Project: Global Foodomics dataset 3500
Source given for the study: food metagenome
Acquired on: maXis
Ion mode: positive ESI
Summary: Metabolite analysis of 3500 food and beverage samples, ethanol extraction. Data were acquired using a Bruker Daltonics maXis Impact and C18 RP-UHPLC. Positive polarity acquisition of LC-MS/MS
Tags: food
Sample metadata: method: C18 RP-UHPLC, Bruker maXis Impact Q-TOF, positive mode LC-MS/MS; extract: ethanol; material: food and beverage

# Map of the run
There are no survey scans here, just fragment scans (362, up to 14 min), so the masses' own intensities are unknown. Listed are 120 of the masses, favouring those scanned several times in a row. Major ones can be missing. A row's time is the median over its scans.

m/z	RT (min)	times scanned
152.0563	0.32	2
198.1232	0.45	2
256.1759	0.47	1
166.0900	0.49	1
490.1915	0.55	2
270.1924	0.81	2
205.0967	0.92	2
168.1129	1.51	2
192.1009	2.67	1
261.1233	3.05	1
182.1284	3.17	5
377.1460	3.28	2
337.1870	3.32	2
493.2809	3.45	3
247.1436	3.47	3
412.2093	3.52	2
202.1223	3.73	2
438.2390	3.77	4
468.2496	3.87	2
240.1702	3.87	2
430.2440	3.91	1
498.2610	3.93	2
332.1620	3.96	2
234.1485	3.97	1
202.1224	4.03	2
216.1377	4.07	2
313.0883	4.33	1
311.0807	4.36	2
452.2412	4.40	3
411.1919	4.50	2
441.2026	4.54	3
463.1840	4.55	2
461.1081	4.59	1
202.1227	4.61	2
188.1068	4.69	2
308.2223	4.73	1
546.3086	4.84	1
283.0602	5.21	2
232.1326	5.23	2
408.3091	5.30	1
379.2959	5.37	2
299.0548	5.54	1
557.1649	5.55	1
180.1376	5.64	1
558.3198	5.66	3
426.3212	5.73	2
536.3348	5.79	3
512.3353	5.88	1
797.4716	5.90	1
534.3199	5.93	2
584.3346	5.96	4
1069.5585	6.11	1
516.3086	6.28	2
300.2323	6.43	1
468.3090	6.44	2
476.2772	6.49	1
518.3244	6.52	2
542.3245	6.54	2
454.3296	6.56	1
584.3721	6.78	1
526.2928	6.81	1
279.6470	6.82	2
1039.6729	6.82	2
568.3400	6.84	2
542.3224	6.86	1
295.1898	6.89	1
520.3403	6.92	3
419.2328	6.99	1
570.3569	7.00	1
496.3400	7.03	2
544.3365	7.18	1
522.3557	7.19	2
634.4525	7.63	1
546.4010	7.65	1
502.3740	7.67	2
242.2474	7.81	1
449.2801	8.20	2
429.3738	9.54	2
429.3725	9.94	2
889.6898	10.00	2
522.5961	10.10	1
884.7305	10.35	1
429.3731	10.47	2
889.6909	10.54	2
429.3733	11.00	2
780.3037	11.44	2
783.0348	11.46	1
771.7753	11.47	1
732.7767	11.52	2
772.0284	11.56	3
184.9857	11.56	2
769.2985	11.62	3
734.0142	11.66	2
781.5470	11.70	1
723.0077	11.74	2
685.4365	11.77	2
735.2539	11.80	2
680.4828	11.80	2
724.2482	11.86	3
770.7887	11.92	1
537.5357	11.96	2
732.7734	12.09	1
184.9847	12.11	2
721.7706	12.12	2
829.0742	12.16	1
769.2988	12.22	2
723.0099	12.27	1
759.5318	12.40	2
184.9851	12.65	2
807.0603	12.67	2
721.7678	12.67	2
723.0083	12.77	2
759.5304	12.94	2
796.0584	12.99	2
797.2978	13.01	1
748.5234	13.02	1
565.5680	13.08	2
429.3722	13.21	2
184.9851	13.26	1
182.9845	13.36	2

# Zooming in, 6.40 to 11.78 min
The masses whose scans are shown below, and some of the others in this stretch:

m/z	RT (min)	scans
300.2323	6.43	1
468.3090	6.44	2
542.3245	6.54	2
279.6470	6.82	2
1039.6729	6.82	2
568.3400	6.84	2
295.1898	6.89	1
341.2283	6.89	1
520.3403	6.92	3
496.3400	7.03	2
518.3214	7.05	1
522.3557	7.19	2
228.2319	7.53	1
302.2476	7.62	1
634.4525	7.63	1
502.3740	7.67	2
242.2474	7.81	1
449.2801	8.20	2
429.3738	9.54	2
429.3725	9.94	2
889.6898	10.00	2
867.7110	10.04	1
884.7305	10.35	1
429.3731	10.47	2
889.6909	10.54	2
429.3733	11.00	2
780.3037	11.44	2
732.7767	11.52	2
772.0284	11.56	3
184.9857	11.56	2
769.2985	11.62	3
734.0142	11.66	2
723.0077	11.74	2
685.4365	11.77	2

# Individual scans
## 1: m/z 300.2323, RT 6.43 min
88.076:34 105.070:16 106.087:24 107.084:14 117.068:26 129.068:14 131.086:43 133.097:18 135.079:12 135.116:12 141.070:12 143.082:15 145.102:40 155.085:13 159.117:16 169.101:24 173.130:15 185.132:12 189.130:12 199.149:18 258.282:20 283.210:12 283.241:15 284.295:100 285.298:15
Composition C20H30NO+; not identified further. Much of the strong signal is not assigned to this ion.

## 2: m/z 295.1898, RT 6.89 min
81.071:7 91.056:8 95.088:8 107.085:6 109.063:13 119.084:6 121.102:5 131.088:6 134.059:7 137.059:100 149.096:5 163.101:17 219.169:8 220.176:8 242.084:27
Composition C17H27O4+; not identified further.
Fragment ions:
107.085 = C8H11+
121.102 = C9H13+
137.059 = C8H9O2+
149.096 = C10H13O+

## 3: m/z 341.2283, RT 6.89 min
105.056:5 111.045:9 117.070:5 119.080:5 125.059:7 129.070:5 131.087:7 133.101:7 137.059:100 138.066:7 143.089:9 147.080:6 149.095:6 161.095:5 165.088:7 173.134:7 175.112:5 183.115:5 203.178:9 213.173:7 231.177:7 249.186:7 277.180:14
By mass alone: 138.066 C6H8N3O+, 133.101 C10H13+, 125.059 C7H9O2+. Formula: undetermined. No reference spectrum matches.

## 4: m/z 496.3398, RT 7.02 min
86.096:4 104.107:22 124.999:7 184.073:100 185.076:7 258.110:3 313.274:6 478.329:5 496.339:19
lysophosphatidylcholine; LPC 16:0; C24H50NO7P; [M+H]+. The spectrum gives chain length, not branching or attachment site.
Fragment ions:
104.107 = C5H14NO+
124.999 = C2H6O4P+
184.073 = C5H15NO4P+
478.329 = C24H49NO6P+ (H2O lost)
496.339 = C24H51NO7P+ (precursor)

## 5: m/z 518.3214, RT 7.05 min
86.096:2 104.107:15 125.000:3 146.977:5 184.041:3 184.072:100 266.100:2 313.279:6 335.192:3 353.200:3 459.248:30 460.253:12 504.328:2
Appears at about the same time as scan 4, and together they fit one molecule, C24H50NO7P, as [M+H]+ there and [M+Na]+ here. That would make the ion C24H50NNaO7P+.
Fragment ions:
104.107 = C5H14NO+
459.248 = C21H41NaO7P+ (C3H9N lost)

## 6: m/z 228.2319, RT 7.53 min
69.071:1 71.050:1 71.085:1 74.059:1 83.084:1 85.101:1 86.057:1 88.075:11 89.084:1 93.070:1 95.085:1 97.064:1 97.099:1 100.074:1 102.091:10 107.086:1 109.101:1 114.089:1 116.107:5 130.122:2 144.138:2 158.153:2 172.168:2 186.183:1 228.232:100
C14H30NO+; most likely C14H29NO as [M+H]+. No structure assigned.
Fragment ions:
71.050 = C4H7O+
71.085 = C5H11+
74.059 = C3H8NO+
85.101 = C6H13+
88.075 = C4H10NO+
93.070 = C7H9+
95.085 = C7H11+
97.064 = C6H9O+
102.091 = C5H12NO+
107.086 = C8H11+
109.101 = C8H13+
116.107 = C6H14NO+
130.122 = C7H16NO+ (C7H14 lost)
144.138 = C8H18NO+ (C6H12 lost)
158.153 = C9H20NO+ (C5H10 lost)
228.232 = C14H30NO+ (precursor)

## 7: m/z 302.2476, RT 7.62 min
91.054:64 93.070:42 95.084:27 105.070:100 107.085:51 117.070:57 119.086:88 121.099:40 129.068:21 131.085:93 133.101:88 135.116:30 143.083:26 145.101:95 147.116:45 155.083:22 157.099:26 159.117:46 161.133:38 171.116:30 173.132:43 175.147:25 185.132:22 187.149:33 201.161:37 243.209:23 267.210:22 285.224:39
Composition C20H32NO+; not identified further.
Fragment ions:
91.054 = C7H7+
93.070 = C7H9+
95.084 = C7H11+
105.070 = C8H9+
107.085 = C8H11+
117.070 = C9H9+
119.086 = C9H11+
131.085 = C10H11+
133.101 = C10H13+
135.116 = C10H15+
145.101 = C11H13+
147.116 = C11H15+
159.117 = C12H15+
161.133 = C12H17+
171.116 = C13H15+
173.132 = C13H17+
175.147 = C13H19+
185.132 = C14H17+
267.210 = C20H27+ (H2O + NH3 lost)

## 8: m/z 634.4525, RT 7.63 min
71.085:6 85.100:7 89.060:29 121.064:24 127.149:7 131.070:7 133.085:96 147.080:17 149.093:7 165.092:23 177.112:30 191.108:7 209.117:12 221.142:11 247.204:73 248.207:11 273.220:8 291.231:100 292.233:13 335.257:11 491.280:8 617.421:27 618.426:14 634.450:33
Level 3: C33H60O10 | [M+NH4]+ | Nonoxynol-9 or isomer | CCCCCCCCCc1ccc(OCCOCCOCCOCCOCCOCCOCCOCCOCCO)cc1.
Fragment ions:
71.085 = C5H11+
85.100 = C6H13+
89.060 = C4H9O2+
121.064 = C8H9O+
131.070 = C6H11O3+
133.085 = C6H13O3+
147.080 = C10H11O+
177.112 = C8H17O4+
209.117 = C12H17O3+
247.204 = C17H27O+
273.220 = C19H29O+
291.231 = C19H31O2+
335.257 = C21H35O3+
634.450 = C33H64NO10+ (precursor)

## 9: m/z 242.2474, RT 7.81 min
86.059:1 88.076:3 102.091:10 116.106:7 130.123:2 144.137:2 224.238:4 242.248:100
C15H32NO+; most likely C15H31NO as [M+H]+. No structure assigned.
Fragment ions:
86.059 = C4H8NO+
88.076 = C4H10NO+
102.091 = C5H12NO+
116.106 = C6H14NO+
130.123 = C7H16NO+
242.248 = C15H32NO+ (precursor)
Possible structures for C15H31NO [M+H]+ (probability):
N-methyltetradecanamide, CCCCCCCCCCCCCC(=O)NC, p=0.09
Pentadecanamide, CCCCCCCCCCCCCCC(N)=O, p=0.06
not listed, p=0.85

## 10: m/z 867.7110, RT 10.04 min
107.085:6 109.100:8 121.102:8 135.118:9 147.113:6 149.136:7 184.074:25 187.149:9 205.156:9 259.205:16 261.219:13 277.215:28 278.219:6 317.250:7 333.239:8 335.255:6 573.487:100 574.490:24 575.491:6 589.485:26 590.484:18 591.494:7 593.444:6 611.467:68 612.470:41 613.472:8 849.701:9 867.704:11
By mass alone: 147.113 C6H15N2O2+, 107.085 C8H11+. Formula: undetermined. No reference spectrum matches.

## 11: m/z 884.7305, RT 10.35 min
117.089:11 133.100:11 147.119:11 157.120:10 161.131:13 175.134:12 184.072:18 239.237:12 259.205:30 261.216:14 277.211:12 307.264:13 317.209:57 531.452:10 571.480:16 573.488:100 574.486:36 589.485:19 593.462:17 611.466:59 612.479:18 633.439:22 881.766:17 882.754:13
By mass alone: 161.131 C12H17+. Formula: undetermined. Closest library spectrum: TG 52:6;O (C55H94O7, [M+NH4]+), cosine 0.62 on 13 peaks; too weak to name it.

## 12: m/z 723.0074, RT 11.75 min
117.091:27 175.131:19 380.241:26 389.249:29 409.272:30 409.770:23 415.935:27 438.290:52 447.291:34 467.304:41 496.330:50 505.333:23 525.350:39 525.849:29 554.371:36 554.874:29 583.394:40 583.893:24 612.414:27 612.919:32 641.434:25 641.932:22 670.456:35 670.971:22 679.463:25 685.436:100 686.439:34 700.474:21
By mass alone: 117.091 C6H13O2+. Formula: undetermined. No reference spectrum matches.

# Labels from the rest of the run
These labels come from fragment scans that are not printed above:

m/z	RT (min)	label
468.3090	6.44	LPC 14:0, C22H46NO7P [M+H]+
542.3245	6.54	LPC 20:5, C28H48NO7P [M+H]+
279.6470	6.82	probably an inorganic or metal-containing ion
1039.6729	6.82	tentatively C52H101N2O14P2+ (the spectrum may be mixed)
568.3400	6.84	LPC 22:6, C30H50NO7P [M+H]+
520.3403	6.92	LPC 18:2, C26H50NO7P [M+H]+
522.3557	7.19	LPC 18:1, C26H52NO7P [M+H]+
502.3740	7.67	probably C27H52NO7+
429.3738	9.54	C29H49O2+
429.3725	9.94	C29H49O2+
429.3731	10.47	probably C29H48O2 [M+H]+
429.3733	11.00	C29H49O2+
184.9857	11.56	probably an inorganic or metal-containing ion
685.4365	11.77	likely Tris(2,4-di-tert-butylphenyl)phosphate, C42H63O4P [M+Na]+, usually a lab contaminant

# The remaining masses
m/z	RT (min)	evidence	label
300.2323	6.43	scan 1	probably C20H30NO+ (the spectrum may be mixed)
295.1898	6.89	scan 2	C17H27O4+
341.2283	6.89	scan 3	unknown
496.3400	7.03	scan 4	LPC 16:0, C24H50NO7P [M+H]+
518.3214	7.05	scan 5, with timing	probably [M+Na]+ of the molecule that gives 496.3400 (LPC 16:0)
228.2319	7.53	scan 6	probably C14H29NO [M+H]+
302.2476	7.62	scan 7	C20H32NO+
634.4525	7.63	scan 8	tentatively Nonoxynol-9 or an isomer, C33H60O10 [M+NH4]+, usually a lab contaminant
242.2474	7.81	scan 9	probably C15H31NO [M+H]+
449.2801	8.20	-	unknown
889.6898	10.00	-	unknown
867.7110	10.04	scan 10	unknown
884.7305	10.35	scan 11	unknown
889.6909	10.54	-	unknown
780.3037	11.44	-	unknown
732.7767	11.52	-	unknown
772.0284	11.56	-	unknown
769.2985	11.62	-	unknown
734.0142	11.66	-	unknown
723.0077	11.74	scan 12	unknown

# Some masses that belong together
- At 7.03 min, 2 masses probably come from one molecule, LPC 16:0 (C24H50NO7P): 496.3400 [M+H]+ and 518.3214 [M+Na]+.